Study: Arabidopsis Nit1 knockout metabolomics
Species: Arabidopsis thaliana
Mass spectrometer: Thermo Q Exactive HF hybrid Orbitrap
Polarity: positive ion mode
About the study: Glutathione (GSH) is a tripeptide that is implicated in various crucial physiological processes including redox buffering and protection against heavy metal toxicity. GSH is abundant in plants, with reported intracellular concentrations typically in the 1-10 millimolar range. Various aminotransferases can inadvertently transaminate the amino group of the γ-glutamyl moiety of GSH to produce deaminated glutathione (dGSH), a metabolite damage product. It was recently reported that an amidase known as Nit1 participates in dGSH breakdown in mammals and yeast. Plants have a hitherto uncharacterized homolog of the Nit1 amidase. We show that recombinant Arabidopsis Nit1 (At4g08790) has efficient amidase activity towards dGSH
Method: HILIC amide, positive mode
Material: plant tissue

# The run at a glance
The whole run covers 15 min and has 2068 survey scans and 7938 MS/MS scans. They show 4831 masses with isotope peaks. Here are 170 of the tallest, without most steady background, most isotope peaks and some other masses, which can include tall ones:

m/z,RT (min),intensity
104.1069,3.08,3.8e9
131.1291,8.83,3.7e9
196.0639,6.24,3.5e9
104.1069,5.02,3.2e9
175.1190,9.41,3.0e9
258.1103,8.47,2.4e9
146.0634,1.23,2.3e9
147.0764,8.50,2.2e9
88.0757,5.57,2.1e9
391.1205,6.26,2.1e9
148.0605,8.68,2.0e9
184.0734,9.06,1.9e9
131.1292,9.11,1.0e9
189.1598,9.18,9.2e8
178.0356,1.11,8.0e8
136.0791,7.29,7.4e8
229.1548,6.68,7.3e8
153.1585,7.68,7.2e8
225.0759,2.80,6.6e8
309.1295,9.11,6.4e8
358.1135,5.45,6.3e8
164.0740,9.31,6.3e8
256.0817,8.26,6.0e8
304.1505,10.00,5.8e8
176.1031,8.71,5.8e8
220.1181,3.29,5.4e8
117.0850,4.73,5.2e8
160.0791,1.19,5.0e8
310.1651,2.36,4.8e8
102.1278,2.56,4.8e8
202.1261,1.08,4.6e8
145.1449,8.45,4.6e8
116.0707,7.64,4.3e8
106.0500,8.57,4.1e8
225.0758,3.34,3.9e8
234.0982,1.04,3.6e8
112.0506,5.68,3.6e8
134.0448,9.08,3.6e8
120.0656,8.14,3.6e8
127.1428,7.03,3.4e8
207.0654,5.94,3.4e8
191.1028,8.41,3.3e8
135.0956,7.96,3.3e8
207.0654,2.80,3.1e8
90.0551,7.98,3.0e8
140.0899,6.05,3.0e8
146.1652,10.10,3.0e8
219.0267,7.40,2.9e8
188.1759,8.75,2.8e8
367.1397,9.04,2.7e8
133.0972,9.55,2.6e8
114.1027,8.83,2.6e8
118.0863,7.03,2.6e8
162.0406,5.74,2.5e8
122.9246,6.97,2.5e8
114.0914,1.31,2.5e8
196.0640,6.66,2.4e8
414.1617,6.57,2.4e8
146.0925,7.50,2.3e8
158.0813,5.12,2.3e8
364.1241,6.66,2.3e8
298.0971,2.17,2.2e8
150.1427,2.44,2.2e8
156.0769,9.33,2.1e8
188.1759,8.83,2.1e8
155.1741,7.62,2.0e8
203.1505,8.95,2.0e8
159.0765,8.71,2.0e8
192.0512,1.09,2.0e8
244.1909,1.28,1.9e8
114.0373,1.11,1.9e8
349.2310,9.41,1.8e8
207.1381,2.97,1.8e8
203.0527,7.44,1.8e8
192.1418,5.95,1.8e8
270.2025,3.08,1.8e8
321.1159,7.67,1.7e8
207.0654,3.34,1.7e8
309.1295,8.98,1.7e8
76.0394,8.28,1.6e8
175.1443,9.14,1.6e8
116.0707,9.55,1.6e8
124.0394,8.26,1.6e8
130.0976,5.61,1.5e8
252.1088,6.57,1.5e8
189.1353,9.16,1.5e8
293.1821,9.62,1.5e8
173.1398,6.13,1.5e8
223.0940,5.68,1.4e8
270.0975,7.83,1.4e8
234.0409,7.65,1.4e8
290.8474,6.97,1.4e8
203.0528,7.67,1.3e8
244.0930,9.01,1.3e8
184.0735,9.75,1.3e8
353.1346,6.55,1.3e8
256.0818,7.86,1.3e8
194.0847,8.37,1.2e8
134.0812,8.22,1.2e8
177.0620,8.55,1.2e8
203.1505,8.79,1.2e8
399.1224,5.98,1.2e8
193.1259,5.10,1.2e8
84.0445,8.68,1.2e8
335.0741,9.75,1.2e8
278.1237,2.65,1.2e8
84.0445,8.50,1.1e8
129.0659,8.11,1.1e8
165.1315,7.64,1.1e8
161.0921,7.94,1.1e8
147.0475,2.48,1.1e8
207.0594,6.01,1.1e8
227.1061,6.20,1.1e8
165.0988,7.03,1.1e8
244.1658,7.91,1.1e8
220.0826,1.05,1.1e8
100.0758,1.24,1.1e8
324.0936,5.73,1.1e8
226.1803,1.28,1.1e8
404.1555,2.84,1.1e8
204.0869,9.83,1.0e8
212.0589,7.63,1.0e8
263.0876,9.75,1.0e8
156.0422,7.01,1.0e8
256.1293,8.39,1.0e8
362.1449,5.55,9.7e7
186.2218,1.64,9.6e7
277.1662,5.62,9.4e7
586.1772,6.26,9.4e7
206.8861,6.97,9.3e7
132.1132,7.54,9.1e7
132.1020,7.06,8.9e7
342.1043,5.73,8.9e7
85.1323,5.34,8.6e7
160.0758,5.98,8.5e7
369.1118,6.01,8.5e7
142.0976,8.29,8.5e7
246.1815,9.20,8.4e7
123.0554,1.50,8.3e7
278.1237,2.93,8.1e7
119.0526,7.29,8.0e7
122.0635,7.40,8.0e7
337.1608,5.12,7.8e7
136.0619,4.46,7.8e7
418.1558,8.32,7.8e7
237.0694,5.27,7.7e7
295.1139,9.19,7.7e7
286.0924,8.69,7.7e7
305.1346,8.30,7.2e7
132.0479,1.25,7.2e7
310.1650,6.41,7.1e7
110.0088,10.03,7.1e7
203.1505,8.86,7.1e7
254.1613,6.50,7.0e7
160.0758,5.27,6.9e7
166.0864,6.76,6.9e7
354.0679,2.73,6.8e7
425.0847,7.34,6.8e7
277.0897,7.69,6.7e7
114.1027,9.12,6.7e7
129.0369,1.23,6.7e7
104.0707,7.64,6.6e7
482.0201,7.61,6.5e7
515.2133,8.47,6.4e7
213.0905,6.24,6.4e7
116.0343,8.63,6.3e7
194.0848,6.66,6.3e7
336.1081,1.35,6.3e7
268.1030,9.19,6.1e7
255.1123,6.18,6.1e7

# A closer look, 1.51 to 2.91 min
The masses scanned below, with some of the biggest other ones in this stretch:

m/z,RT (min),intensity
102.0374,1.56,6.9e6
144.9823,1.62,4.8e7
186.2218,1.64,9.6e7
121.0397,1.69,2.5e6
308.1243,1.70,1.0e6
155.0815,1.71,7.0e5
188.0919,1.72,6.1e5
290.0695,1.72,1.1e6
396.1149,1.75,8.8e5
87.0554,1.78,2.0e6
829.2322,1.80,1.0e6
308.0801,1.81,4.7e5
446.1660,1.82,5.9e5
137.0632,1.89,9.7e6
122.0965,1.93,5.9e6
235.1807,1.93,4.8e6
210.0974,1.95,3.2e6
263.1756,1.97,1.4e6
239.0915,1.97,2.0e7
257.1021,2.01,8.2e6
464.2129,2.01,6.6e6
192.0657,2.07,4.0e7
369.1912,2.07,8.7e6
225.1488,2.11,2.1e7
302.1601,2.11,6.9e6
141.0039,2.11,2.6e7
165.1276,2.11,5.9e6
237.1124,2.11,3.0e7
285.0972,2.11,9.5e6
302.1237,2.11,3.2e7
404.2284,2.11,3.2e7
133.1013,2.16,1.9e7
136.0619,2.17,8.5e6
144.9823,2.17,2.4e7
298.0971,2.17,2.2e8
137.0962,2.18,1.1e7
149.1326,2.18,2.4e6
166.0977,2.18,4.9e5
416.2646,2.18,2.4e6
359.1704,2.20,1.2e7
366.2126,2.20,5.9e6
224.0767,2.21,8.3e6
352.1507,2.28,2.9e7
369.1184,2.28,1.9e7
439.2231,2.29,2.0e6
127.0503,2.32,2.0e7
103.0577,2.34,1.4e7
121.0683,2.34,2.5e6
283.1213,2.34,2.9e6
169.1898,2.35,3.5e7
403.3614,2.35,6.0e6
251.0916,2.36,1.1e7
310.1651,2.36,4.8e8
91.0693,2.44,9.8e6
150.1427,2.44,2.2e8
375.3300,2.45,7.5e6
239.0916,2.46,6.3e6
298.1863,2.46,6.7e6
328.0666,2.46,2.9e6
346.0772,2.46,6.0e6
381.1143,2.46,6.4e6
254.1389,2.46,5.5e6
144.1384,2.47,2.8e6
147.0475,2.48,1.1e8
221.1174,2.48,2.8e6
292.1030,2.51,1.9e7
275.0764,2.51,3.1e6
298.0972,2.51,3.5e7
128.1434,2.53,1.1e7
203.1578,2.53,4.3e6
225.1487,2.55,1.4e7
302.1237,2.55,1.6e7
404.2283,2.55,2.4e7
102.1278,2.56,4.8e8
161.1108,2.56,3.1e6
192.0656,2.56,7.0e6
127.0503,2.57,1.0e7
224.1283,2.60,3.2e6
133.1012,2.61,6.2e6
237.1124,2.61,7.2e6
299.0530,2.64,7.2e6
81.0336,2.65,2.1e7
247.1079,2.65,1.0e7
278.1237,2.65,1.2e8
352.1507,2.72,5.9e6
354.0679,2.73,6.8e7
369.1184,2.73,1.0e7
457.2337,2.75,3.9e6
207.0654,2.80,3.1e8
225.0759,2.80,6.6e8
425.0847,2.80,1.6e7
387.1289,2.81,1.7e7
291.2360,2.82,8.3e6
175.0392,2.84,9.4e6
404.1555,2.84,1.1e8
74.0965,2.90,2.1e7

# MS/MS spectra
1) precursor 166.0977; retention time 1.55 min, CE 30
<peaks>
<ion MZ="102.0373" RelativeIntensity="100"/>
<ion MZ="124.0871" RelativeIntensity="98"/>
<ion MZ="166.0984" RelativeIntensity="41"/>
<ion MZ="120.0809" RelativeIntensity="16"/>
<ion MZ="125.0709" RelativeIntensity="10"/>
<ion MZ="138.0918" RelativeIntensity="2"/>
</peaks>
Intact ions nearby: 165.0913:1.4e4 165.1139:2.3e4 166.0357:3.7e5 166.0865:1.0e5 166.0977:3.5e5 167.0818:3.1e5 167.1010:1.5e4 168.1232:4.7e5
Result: Ion C8H12N3O+, likely [M+H]+ of C8H11N3O; structure open. The spectrum may be mixed.

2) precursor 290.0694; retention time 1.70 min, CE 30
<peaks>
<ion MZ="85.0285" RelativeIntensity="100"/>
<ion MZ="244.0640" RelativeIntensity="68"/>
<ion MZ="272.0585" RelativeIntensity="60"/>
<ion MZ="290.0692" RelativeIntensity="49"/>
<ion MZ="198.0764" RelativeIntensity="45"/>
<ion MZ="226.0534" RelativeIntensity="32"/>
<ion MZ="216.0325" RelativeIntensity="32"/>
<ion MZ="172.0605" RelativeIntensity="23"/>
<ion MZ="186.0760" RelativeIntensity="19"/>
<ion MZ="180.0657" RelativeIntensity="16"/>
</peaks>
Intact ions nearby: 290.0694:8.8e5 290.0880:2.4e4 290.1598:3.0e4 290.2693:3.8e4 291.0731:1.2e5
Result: Ion C11H16NO6S+, likely [M+H]+ of C11H15NO6S; structure open. (p = 0.88). Class: Carboxylic acids and derivatives.
Fragment ions:
  85.0285: C4H5O2+
  172.0605: C7H10NO4+
  180.0657: C9H10NO3+
  186.0760: C8H12NO4+
  198.0764: C9H12NO4+
  216.0325: C8H10NO4S+
  226.0534: C10H12NO3S+
  244.0640: C10H14NO4S+
  272.0585: C11H14NO5S+
  290.0692: precursor

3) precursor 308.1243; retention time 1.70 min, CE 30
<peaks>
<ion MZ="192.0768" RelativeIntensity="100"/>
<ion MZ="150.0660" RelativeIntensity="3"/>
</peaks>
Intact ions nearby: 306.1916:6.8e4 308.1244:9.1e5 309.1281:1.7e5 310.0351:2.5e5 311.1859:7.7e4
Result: Ion C14H18N3O5+, likely [M+H]+ of C14H17N3O5; structure open. (p = 1.00). Class: Pyrimidine nucleosides.
Fragment ions:
  192.0768: C9H10N3O2+
Chance of each structure for C14H17N3O5 [M+H]+:
  CC(=O)Cc1cnc2ccn(C3CC(O)C(CO)O3)c(=O)n12, p=0.46
  CC(=O)Cc1cn2c(=O)n(C3CC(O)C(CO)O3)ccc2n1 (in silico), p=0.05
  not listed, p=0.49

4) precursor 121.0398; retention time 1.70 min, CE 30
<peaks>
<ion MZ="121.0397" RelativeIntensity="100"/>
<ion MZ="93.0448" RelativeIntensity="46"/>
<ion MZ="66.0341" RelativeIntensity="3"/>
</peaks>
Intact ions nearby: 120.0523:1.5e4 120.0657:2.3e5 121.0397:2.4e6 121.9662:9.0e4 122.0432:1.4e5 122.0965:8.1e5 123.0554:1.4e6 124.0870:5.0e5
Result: Ion formula C6H5N2O+; adduct and structure open. (p = 1.00).
Fragment ions:
  66.0341: C4H4N+
  93.0448: C5H5N2+
  121.0397: precursor
Chance of each structure for C6H4N2O [M+H]+:
  2-formylpyrrole-1-carbonitrile, N#Cn1cccc1C=O, p=0.04
  pyrrolo[1,2-a]imidazol-5-one, O=C1C=Cc2nccn21, p=0.04
  5-formyl-1H-pyrrole-2-carbonitrile, N#Cc1ccc(C=O)[nH]1, p=0.04
  not listed, p=0.88

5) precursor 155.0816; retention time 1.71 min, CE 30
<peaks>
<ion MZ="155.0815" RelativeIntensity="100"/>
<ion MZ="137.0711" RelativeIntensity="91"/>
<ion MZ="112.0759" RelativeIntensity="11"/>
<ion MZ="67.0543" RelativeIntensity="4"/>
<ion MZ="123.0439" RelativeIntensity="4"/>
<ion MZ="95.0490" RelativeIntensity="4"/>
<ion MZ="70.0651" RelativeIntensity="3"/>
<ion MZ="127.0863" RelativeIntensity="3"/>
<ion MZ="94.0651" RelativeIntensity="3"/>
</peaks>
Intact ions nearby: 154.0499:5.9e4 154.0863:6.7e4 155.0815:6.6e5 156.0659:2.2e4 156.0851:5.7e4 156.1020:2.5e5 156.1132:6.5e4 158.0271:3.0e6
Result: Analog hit: Dethiobiotin | CC1NC(=O)NC1CCCCCC(=O)O | [M+H-H2O]+ | delta -42.0470 | -C3H6. That gives C7H11N2O2+. The link is tentative.
Fragment ions:
  67.0543: C5H7+
  70.0651: C4H8N+
  94.0651: C6H8N+
  95.0490: C6H7O+
  112.0759: C6H10NO+
  127.0863: C6H11N2O+
  137.0711: C7H9N2O+
  155.0815: precursor

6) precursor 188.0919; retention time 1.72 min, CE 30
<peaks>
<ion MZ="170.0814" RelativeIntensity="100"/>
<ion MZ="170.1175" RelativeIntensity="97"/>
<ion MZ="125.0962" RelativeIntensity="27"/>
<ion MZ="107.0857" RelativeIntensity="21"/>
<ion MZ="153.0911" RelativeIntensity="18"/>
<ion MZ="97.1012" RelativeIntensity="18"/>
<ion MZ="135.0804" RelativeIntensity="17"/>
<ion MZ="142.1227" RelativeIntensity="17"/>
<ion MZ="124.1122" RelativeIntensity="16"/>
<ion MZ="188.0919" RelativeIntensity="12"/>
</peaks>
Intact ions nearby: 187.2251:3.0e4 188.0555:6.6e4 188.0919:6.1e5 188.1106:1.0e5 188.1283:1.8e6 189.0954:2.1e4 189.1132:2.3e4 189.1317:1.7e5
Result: [M+H]+ of C8H13NO4; best candidate, uncertain: 4-morpholin-4-yl-4-oxobutanoic acid, O=C(O)CCC(=O)N1CCOCC1. The spectrum may be mixed.

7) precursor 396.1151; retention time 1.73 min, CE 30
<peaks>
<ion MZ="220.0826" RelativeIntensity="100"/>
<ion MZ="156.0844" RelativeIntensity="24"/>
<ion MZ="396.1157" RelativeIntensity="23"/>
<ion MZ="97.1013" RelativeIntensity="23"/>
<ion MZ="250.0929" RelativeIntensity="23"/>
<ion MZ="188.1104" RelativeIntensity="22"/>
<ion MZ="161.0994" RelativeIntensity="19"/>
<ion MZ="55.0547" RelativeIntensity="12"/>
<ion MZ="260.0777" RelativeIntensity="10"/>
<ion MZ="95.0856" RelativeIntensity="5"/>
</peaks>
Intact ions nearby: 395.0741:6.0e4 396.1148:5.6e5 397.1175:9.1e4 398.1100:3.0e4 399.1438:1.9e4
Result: Mass differences fit C6H8O6 to 220.0826. By mass alone: 97.1013 C7H13+, 95.0856 C7H11+, 55.0547 C4H7+. Candidate ion formulas, none certain: C15H26NO7S2+, score 0.10. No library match.

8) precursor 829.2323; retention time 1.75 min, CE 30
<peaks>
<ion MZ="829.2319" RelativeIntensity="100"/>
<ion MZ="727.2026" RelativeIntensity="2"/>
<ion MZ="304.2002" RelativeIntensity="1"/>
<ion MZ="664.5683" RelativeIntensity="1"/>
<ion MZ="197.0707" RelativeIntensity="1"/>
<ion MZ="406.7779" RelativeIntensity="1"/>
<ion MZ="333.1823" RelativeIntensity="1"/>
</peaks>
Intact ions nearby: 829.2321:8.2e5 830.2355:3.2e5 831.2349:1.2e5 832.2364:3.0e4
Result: Ion formula C38H46KO18+; adduct and structure open. Another ion of the same compound would help confirm this.

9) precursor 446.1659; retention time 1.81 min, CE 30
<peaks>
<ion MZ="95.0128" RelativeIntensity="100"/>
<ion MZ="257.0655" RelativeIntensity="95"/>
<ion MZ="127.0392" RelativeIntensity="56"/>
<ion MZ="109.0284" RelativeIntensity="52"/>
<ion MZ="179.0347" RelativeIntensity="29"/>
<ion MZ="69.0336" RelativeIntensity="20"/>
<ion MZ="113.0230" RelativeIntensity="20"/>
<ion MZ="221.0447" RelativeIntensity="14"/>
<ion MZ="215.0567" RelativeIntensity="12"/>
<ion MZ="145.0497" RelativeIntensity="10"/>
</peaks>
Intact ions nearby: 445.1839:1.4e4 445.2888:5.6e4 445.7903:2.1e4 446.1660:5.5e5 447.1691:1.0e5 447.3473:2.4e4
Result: Ion C19H28NO11+, likely [M+NH4]+ of C19H24O11; structure open. (p = 0.98).
Fragment ions:
  69.0336: C4H5O+
  95.0128: C5H3O2+
  109.0284: C6H5O2+
  113.0230: C5H5O3+
  127.0392: C6H7O3+
  145.0497: C6H9O4+
  179.0347: C9H7O4+
  221.0447: C11H9O5+
  257.0655: C11H13O7+

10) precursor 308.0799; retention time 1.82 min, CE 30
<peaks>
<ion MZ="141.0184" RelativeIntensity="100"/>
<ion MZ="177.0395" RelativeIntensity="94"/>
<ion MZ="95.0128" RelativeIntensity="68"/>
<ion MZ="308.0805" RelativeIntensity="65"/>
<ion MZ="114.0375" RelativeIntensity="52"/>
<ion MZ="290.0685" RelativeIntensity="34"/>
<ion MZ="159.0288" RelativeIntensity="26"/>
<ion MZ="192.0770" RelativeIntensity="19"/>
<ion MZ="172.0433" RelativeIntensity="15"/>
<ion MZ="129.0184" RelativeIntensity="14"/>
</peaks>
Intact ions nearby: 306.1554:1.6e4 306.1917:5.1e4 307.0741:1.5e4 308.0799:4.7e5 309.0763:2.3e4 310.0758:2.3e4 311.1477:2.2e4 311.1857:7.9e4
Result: Tentative composition C11H18NO7S+. (p = 0.51).
Fragment ions:
  95.0128: C5H3O2+
  114.0375: C5H8NS+
  129.0184: C5H5O4+
  141.0184: C6H5O4+
  159.0288: C6H7O5+
  172.0433: C7H10NO2S+
  177.0395: C6H9O6+
  308.0805: precursor

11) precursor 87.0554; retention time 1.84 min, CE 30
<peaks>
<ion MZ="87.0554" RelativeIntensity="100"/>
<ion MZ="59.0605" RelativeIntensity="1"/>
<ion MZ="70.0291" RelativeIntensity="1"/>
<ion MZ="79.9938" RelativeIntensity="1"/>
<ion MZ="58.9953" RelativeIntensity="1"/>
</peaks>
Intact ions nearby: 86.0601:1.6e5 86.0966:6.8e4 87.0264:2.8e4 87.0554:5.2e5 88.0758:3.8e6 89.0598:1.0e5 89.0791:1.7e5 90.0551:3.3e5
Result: Ion C3H7N2O+, likely [M+H]+ of C3H6N2O; structure open. (p = 0.98).
Fragment ions:
  59.0605: C2H7N2+
  70.0291: C3H4NO+
  87.0554: precursor

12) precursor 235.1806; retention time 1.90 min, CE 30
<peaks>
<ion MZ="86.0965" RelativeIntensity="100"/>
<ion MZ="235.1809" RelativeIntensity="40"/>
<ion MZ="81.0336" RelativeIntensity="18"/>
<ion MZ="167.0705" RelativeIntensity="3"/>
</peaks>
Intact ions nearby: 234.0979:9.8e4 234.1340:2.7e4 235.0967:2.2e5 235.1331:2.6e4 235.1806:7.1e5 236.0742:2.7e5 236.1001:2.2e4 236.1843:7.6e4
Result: Ion C14H23N2O+, likely [M+H]+ of C14H22N2O; structure open. (p = 0.92).
Fragment ions:
  81.0336: C5H5O+
  86.0965: C5H12N+
  235.1809: precursor

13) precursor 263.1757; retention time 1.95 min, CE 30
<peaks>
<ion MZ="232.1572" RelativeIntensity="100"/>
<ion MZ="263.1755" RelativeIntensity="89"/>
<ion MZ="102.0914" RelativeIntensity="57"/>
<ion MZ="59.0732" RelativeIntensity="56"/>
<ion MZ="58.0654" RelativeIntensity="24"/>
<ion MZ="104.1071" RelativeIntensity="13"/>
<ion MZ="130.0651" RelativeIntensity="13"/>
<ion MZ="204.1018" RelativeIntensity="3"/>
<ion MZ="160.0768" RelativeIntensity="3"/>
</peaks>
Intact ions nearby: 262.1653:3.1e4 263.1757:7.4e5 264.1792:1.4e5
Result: Ion C15H23N2O2+, likely [M]+ of C15H23N2O2; structure open. (p = 0.76). Class: Indoles and derivatives.
Fragment ions:
  58.0654: C3H8N+
  102.0914: C5H12NO+
  104.1071: C5H14NO+
  130.0651: C9H8N+
  232.1572: C14H20N2O+•
  263.1755: precursor
Chance of each structure for C15H23N2O2 [M]+:
  COn1cc(CC(O)C[N+](C)(C)C)c2ccccc21 (in silico), p=0.15
  COn1cc(COCC[N+](C)(C)C)c2ccccc21 (in silico), p=0.04
  not listed, p=0.81

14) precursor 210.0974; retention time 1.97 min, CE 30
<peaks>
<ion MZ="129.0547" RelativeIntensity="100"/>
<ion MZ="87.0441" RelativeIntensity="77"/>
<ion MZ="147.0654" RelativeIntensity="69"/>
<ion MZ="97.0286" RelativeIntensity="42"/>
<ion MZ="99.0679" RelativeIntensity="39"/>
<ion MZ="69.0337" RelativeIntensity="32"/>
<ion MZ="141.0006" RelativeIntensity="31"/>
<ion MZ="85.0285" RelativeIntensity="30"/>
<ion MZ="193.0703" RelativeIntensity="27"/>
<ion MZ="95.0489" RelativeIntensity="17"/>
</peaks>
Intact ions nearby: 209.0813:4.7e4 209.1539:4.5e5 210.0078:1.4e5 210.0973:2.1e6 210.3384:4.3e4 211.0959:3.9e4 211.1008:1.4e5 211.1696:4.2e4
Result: Ion formula C7H16NO6+; adduct and structure open. (p = 0.99).
Fragment ions:
  69.0337: C4H5O+
  85.0285: C4H5O2+
  87.0441: C4H7O2+
  95.0489: C6H7O+
  97.0286: C5H5O2+
  129.0547: C6H9O3+
  147.0654: C6H11O4+
  193.0703: C7H13O6+

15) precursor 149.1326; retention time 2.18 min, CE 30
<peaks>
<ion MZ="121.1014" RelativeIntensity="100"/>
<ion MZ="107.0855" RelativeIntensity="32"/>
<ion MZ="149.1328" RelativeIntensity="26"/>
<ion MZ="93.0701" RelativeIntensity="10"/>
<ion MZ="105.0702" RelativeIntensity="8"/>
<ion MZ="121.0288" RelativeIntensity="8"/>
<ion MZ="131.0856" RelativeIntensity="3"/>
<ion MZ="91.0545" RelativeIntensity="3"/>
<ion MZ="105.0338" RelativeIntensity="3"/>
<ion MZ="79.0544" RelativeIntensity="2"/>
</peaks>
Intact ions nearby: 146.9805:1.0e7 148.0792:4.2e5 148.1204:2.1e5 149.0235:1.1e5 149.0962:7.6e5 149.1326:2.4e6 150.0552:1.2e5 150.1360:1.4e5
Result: Ion formula C11H17+; adduct and structure open. (p = 1.00).
Fragment ions:
  93.0701: C7H9+
  105.0702: C8H9+
  107.0855: C8H11+
  121.1014: C9H13+
  149.1328: precursor

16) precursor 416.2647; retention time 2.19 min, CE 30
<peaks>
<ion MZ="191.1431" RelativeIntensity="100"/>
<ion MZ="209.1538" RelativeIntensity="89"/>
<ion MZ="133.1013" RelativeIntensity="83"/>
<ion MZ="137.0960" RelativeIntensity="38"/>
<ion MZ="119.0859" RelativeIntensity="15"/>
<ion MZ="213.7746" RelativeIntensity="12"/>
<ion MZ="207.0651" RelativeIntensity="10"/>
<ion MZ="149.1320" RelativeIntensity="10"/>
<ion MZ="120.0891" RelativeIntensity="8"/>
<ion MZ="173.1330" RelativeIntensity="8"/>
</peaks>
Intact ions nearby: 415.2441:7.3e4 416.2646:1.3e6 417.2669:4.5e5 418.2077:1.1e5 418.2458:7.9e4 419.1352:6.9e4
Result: Tentative composition C21H38NO7+. (p = 0.76).
Fragment ions:
  119.0859: C9H11+
  133.1013: C10H13+
  137.0960: C9H13O+
  149.1320: C11H17+
  173.1330: C13H17+
  191.1431: C13H19O+
  207.0651: C11H11O4+
  209.1538: C13H21O2+

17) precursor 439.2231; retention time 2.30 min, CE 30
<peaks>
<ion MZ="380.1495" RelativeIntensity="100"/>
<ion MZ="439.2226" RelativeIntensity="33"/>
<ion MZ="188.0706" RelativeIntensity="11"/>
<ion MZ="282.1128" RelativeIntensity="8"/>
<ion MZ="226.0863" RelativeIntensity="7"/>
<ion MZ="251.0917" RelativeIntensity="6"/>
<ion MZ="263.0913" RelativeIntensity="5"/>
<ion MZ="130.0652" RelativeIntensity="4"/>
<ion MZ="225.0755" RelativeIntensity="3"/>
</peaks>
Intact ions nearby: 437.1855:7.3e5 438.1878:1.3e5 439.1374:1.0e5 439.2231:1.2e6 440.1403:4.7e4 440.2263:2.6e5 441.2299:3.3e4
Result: Ion formula C25H31N2O5+; adduct and structure open. (p = 0.99).
Fragment ions:
  130.0652: C9H8N+
  188.0706: C11H10NO2+
  226.0863: C14H12NO2+
  251.0917: C13H15O5+
  263.0913: C14H15O5+
  282.1128: C17H16NO3+
  380.1495: C22H22NO5+
  439.2226: precursor

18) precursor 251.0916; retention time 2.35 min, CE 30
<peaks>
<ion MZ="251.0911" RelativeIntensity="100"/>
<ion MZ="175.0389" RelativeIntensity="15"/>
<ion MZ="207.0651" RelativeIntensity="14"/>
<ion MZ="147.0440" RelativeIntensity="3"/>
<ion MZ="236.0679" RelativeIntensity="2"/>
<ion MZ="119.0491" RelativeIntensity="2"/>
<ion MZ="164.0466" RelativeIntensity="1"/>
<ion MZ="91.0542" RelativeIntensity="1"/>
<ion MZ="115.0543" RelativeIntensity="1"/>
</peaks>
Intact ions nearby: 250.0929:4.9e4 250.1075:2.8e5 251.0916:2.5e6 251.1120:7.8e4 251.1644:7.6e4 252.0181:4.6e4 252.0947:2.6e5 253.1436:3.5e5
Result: Ion formula C13H15O5+; adduct and structure open. (p = 1.00).
Fragment ions:
  119.0491: C8H7O+
  147.0440: C9H7O2+
  175.0389: C10H7O3+
  207.0651: C11H11O4+
  236.0679: C12H12O5+•
  251.0911: precursor

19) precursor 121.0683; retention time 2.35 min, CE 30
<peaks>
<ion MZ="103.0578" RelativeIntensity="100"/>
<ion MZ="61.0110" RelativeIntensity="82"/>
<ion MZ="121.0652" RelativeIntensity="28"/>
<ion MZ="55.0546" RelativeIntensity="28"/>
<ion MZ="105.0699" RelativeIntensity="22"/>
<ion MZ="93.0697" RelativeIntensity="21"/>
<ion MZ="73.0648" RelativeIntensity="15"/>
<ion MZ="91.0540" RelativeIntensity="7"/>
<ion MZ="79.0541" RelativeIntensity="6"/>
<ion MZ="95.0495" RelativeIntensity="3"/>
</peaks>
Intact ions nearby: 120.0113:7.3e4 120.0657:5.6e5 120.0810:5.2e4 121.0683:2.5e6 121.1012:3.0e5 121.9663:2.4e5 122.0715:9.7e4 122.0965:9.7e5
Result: Ion C5H13OS+, likely [M+H]+ of C5H12OS; structure open. (p = 1.00). Class: Organooxygen compounds.
Fragment ions:
  55.0546: C4H7+
  61.0110: C2H5S+
  73.0648: C4H9O+
  103.0578: C5H11S+
Chance of each structure for C5H12OS [M+H]+:
  4-methylsulanylbutan-2-ol, CSCCC(C)O, p=0.45
  not listed, p=0.55

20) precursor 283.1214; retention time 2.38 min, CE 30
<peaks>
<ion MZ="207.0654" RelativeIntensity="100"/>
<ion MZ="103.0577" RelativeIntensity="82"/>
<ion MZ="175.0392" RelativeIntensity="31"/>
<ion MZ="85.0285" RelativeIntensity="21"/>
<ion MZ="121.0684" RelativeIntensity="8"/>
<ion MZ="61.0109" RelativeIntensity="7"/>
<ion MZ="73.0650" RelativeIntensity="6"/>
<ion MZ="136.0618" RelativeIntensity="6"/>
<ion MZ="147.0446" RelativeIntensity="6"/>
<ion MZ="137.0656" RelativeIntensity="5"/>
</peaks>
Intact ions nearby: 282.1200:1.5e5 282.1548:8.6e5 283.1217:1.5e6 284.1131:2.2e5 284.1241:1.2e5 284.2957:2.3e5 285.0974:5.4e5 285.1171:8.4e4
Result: Ion C11H23O6S+, likely [M+H]+ of C11H22O6S; structure open. Much of the strong signal is not assigned to this ion.

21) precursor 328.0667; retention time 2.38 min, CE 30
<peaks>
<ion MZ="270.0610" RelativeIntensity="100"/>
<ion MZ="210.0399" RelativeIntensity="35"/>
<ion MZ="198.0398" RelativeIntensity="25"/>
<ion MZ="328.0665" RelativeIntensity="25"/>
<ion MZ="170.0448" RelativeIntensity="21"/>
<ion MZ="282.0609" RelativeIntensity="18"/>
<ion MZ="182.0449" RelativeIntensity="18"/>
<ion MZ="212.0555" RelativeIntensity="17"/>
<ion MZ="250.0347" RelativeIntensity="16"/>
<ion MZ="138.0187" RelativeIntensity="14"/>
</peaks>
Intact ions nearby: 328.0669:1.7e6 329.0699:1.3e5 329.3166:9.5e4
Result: Ion formula C13H14NO9+; adduct and structure open. (p = 0.98).
Fragment ions:
  138.0187: C6H4NO3+
  170.0448: C7H8NO4+
  182.0449: C8H8NO4+
  198.0398: C8H8NO5+
  210.0399: C9H8NO5+
  212.0555: C9H10NO5+
  250.0347: C11H8NO6+
  270.0610: C11H12NO7+
  282.0609: C12H12NO7+
  328.0665: precursor

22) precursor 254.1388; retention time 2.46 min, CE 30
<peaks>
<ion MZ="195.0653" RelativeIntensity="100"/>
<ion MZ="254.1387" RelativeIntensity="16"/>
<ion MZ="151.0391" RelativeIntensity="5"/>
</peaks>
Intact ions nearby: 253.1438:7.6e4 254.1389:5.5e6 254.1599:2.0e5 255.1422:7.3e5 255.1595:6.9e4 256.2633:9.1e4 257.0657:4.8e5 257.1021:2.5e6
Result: Ion C13H20NO4+, likely [M]+ of C13H20NO4; structure open. (p = 0.97).
Fragment ions:
  151.0391: C8H7O3+
  195.0653: C10H11O4+
  254.1387: precursor
Chance of each structure for C13H20NO4 [M]+:
  2-(4-hydroxy-3-methoxybenzoyl)oxyethyl-trimethylazanium, COc1cc(C(=O)OCC[N+](C)(C)C)ccc1O (in silico), p=0.15
  not listed, p=0.85

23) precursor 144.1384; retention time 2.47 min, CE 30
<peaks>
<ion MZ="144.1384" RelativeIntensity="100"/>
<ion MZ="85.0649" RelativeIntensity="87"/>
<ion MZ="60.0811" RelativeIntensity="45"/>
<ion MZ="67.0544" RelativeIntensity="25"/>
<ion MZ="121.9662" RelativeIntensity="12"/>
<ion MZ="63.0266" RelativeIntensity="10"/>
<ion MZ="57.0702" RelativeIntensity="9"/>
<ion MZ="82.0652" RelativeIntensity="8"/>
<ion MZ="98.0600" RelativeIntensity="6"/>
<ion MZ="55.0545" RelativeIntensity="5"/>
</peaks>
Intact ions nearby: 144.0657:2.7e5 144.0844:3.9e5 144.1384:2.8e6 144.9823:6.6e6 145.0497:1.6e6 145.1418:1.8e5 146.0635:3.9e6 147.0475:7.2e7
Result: Ion formula C8H18NO+; adduct and structure open. (p = 1.00).
Fragment ions:
  55.0545: C4H7+
  57.0702: C4H9+
  60.0811: C3H10N+
  67.0544: C5H7+
  82.0652: C5H8N+
  85.0649: C5H9O+
  144.1384: precursor
Chance of each structure for C8H18NO [M]+:
  trimethyl(5-oxopentyl)azanium, C[N+](C)(C)CCCCC=O, p=0.10
  N,N,N-trimethyl-N-(4-oxopentyl)ammonium, CC(=O)CCC[N+](C)(C)C, p=0.06
  CC(CC=O)C[N+](C)(C)C (in silico), p=0.03
  not listed, p=0.81

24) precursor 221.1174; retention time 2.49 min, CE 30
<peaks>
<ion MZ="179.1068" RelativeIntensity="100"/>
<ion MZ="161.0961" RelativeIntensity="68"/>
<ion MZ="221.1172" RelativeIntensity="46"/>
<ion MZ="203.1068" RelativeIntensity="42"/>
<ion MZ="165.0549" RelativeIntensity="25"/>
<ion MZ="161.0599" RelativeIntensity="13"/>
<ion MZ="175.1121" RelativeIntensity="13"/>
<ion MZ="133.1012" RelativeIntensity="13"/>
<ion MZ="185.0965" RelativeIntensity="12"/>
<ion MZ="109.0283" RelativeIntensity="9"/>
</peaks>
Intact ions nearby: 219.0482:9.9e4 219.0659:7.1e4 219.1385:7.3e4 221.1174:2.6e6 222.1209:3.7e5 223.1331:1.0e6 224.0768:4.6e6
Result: Ion formula C13H17O3+; adduct and structure open. May be an in-source fragment. (p = 1.00).
Fragment ions:
  109.0283: C6H5O2+
  133.1012: C10H13+
  161.0599: C10H9O2+
  161.0961: C11H13O+
  165.0549: C9H9O3+
  175.1121: C12H15O+
  179.1068: C11H15O2+
  185.0965: C13H13O+
  203.1068: C13H15O2+
  221.1172: precursor

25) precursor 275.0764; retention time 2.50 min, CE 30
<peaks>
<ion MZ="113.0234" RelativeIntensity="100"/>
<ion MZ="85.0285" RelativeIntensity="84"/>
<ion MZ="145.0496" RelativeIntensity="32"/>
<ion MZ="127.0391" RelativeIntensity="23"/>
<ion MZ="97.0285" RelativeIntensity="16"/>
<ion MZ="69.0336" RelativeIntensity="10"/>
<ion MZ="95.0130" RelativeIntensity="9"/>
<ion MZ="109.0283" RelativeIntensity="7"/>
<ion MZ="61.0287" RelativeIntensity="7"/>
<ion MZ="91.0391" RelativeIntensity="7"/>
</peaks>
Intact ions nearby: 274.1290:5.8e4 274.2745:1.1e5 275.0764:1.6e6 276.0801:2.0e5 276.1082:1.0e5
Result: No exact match. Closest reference: 2-methyl-3-[(2S,3R,4S,5S,6R)-3,4,5-trihydroxy-6-(hydroxymethyl)oxan-2-yl]oxypyran-4-one, Cc1occc(=O)c1OC1OC(CO)C(O)C(O)C1O ([M+H]+ 289.0918), shifted by -14.0157 (-CH2). Likely C11H14O8, observed as [M+H]+. The formula is firmer than the structure.
Fragment ions:
  61.0287: C2H5O2+
  69.0336: C4H5O+
  85.0285: C4H5O2+
  91.0391: C3H7O3+
  95.0130: C5H3O2+
  97.0285: C5H5O2+
  109.0283: C6H5O2+
  113.0234: C5H5O3+
  127.0391: C6H7O3+
  145.0496: C6H9O4+

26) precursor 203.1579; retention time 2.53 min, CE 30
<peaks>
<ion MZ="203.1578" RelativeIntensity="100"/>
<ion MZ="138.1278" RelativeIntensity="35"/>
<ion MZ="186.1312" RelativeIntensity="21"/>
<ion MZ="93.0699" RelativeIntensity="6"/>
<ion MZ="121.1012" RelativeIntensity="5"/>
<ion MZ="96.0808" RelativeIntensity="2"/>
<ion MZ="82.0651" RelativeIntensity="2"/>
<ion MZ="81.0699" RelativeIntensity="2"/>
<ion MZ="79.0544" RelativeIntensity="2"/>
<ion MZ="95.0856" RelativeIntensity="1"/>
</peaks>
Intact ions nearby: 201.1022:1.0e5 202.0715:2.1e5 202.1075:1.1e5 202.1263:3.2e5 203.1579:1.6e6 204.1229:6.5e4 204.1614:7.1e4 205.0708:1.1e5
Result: Ion formula C10H23N2S+; adduct and structure open. (p = 0.99).
Fragment ions:
  79.0544: C6H7+
  81.0699: C6H9+
  82.0651: C5H8N+
  93.0699: C7H9+
  96.0808: C6H10N+
  138.1278: C9H16N+
  186.1312: C10H20NS+
  203.1578: precursor

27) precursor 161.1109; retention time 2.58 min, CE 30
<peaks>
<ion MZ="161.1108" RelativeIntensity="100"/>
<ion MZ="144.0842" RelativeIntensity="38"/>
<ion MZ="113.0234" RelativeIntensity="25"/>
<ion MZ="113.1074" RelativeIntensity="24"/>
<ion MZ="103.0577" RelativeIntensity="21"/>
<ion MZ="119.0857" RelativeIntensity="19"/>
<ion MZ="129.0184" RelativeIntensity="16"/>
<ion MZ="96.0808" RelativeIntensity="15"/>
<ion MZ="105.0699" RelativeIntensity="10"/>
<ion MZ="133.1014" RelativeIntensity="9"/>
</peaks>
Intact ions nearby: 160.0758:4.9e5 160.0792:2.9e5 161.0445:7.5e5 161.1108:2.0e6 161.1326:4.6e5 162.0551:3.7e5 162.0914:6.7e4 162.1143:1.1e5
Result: Ion C7H17N2S+, likely [M+H]+ of C7H16N2S; structure open. (p = 0.98).
Fragment ions:
  96.0808: C6H10N+
  103.0577: C5H11S+
  113.1074: C6H13N2+
  144.0842: C7H14NS+
  161.1108: precursor

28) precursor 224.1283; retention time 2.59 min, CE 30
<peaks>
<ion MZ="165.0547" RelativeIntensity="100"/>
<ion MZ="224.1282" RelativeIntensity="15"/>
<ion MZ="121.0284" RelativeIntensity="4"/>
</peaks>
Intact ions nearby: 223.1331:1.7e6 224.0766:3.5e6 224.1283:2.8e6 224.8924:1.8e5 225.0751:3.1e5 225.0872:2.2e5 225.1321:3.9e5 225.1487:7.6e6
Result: Ion formula C12H18NO3+; adduct and structure open. (p = 0.97).
Fragment ions:
  165.0547: C9H9O3+
  224.1282: precursor

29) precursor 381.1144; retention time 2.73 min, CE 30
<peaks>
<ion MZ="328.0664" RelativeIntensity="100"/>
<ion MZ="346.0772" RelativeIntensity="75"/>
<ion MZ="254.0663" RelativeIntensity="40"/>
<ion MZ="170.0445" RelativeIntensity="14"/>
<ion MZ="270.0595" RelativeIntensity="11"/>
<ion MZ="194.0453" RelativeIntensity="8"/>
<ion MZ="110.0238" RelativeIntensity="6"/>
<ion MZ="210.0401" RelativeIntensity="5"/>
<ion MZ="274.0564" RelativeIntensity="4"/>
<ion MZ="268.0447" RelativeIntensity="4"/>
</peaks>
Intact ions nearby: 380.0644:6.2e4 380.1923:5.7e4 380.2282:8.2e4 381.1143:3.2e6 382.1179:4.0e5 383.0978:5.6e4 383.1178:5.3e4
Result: Ion C13H21N2O11+, likely [M+NH4]+ of C13H17NO11; structure open. (p = 0.80).
Fragment ions:
  110.0238: C5H4NO2+
  170.0445: C7H8NO4+
  194.0453: C9H8NO4+
  254.0663: C11H12NO6+
  274.0564: C10H12NO8+
  328.0664: C13H14NO9+
  346.0772: C13H16NO10+

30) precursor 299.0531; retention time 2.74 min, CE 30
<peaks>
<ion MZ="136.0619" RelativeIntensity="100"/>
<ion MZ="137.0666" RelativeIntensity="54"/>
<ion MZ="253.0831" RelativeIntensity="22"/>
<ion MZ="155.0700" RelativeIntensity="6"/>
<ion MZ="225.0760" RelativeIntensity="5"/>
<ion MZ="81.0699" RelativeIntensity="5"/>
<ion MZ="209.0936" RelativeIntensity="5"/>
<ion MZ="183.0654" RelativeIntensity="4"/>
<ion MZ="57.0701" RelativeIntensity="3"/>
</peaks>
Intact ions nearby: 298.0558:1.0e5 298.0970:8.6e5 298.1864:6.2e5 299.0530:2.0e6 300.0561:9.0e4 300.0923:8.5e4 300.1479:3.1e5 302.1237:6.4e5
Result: Ion formula C11H16KO7+; adduct and structure open. Another ion of the same compound would help confirm this. Much of the strong signal is not assigned to this ion.

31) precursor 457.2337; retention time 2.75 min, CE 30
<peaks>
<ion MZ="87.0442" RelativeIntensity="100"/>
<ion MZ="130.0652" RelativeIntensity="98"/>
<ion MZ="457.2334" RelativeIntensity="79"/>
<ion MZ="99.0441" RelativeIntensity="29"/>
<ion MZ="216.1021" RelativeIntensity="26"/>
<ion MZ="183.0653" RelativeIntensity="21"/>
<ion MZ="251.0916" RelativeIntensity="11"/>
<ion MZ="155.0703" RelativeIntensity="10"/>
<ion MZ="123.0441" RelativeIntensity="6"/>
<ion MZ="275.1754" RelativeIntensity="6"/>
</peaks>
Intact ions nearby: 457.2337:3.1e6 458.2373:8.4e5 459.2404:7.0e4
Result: Tentative composition C25H33N2O6+. (p = 0.51).
Fragment ions:
  87.0442: C4H7O2+
  99.0441: C5H7O2+
  123.0441: C7H7O2+
  130.0652: C9H8N+
  155.0703: C8H11O3+
  183.0653: C9H11O4+
  216.1021: C13H14NO2+
  251.0916: C13H15O5+
  275.1754: C16H23N2O2+
  457.2334: precursor

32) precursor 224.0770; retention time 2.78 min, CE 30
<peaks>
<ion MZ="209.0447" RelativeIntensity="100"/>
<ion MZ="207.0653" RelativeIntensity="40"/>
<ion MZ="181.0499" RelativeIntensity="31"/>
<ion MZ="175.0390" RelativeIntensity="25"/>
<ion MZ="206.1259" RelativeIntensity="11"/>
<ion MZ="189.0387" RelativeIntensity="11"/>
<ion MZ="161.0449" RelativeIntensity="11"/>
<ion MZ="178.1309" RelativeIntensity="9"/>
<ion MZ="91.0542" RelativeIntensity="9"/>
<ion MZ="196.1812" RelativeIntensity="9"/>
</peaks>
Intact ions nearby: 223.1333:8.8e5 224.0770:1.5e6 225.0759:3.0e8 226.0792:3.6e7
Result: Mass differences fit H2O + NH3 to 189.0387. By mass alone: 161.0449 C6H9O5+. No formula scored well. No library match.

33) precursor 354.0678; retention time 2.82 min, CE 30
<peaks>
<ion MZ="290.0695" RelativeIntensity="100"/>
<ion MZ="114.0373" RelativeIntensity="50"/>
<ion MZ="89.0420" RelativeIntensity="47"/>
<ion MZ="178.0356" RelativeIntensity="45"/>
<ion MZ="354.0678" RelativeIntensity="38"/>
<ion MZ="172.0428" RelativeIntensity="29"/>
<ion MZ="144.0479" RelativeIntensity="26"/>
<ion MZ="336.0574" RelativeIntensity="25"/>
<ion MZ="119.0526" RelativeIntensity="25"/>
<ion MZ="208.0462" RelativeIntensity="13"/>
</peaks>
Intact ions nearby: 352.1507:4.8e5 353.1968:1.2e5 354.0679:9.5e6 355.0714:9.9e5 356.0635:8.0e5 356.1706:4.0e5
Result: Mass differences fit H2O to 336.0574, C6H8O6 to 178.0356. Candidate ion formulas, none certain: C15H17ClN3O3S+, score 0.15; C12H20NO7S2+, score 0.14. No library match.

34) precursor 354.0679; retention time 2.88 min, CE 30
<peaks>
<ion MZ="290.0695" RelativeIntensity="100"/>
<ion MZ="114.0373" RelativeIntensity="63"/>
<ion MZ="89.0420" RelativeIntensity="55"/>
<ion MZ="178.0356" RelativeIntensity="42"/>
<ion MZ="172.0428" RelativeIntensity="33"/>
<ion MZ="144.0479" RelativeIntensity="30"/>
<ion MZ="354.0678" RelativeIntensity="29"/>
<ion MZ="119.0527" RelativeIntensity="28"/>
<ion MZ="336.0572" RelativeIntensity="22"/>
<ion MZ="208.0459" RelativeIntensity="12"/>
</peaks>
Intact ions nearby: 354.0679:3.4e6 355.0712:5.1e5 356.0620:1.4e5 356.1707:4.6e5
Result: Mass differences fit H2O to 336.0572, C6H8O6 to 178.0356. Candidate ion formulas, none certain: C12H20NO7S2+, score 0.55. If C12H20NO7S2+: fragment formulas: 336.0572 C12H18NO6S2+, 290.0695 C11H16NO6S+, 172.0428 C7H10NO2S+, 144.0479 C6H10NOS+, 119.0527 C5H11OS+, 114.0373 C5H8NS+, 89.0420 C4H9S+. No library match.

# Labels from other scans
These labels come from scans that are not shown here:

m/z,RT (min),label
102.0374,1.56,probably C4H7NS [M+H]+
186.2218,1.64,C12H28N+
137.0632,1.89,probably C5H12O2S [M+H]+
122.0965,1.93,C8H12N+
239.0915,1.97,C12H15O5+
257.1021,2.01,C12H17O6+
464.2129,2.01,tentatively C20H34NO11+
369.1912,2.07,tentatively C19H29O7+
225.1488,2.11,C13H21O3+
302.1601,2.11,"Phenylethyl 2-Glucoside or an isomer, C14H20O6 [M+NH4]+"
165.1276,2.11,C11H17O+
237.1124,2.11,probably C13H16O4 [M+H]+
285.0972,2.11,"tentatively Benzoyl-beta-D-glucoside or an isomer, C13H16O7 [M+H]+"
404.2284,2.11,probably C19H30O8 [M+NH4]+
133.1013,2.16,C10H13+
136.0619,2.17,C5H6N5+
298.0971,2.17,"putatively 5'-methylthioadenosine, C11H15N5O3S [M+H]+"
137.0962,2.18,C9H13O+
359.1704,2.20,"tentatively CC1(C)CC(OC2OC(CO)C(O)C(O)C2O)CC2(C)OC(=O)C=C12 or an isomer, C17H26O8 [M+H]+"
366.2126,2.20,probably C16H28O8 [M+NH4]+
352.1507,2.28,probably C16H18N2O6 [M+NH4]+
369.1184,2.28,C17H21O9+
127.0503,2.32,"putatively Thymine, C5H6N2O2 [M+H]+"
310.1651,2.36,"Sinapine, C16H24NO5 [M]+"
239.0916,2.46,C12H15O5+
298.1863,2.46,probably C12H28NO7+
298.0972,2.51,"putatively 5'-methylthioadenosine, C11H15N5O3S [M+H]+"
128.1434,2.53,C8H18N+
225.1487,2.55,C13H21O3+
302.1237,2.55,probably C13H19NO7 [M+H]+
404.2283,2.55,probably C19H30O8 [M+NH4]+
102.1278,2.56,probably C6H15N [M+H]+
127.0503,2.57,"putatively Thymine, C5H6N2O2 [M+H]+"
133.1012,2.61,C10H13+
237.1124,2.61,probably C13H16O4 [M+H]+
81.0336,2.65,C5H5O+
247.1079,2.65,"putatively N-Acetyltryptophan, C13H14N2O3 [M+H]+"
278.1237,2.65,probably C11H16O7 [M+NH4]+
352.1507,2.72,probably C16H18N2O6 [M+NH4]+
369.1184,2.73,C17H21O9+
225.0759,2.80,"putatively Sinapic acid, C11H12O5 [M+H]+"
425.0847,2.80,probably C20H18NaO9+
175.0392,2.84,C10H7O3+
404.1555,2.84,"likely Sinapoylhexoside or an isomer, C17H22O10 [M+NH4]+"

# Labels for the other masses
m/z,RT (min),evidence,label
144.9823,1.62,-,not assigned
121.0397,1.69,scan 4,C6H5N2O+
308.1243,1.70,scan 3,probably C14H17N3O5 [M+H]+
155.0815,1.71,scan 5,C7H11N2O2+
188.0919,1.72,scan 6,"tentatively 4-morpholin-4-yl-4-oxobutanoic acid, C8H13NO4 [M+H]+ (the spectrum may be mixed)"
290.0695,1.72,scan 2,probably C11H15NO6S [M+H]+
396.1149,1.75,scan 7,not assigned
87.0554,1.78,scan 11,probably C3H6N2O [M+H]+
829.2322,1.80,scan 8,probably C38H46KO18+
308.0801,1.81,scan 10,tentatively C11H18NO7S+
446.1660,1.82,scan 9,probably C19H24O11 [M+NH4]+
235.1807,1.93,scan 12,probably C14H22N2O [M+H]+
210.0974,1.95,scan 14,C7H16NO6+
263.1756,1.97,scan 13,probably C15H23N2O2 [M]+
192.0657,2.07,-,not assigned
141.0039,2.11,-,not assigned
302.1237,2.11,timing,probably [M+NH4]+ of the molecule that gives 285.0972 (tentatively Benzoyl-beta-D-glucoside or an isomer)
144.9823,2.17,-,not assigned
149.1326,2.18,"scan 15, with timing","C11H17+, probably an in-source fragment of the molecule that gives 416.2646 (tentatively C21H38NO7+)"
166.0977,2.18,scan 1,probably C8H11N3O [M+H]+ (the spectrum may be mixed)
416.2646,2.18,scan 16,tentatively C21H38NO7+
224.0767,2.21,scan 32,not assigned
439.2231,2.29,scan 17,C25H31N2O5+
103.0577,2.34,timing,probably [M+H-H2O]+ of the molecule that gives 121.0683 (C5H12OS)
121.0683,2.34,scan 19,probably C5H12OS [M+H]+
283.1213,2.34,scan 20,probably C11H22O6S [M+H]+ (the spectrum may be mixed)
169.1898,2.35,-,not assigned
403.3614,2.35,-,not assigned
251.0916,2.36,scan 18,C13H15O5+
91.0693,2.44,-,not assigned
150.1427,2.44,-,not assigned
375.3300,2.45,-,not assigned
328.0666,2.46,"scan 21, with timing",probably [M+H-2H2O]+ of the molecule that gives 381.1143 (C13H17NO11)
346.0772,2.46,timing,probably [M+H-H2O]+ of the molecule that gives 381.1143 (C13H17NO11)
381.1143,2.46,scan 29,probably C13H17NO11 [M+NH4]+
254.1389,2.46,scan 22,probably C13H20NO4 [M]+
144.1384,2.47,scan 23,C8H18NO+
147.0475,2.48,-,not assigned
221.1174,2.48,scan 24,C13H17O3+
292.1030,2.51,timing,probably [M+NH4]+ of the molecule that gives 275.0764 (C11H14O8)
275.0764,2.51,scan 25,probably C11H14O8 [M+H]+
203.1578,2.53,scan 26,C10H23N2S+
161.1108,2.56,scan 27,probably C7H16N2S [M+H]+
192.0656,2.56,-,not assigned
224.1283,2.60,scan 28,C12H18NO3+
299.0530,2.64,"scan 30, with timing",probably [M+K]+ of the molecule that gives 278.1237 (C11H16O7)
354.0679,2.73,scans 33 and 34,not assigned
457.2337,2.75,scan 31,tentatively C25H33N2O6+
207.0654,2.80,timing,probably [M+H-H2O]+ of the molecule that gives 225.0759 (putatively Sinapic acid)
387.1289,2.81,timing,probably [M+H]+ of the molecule that gives 404.1555 (likely Sinapoylhexoside or an isomer)
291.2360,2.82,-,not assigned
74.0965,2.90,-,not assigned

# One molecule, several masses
- At 2.11 min, 2 masses probably come from one molecule, tentatively Benzoyl-beta-D-glucoside or an isomer (C13H16O7): 285.0972 [M+H]+ and 302.1237 [M+NH4]+.
- At 2.34 min, 2 masses probably come from one molecule, C5H12OS: 121.0683 [M+H]+ and 103.0577 [M+H-H2O]+.
- At 2.46 min, 3 masses probably come from one molecule, C13H17NO11: 381.1143 [M+NH4]+, 346.0772 [M+H-H2O]+ and 328.0666 [M+H-2H2O]+.
- At 2.51 min, 2 masses probably come from one molecule, C11H14O8: 275.0764 [M+H]+ and 292.1030 [M+NH4]+.
- At 2.65 min, 2 masses probably come from one molecule, C11H16O7: 278.1237 [M+NH4]+ and 299.0530 [M+K]+.
- At 2.80 min, 2 masses probably come from one molecule, putatively Sinapic acid (C11H12O5): 225.0759 [M+H]+ and 207.0654 [M+H-H2O]+.
- At 2.84 min, 2 masses probably come from one molecule, likely Sinapoylhexoside or an isomer (C17H22O10): 404.1555 [M+NH4]+ and 387.1289 [M+H]+.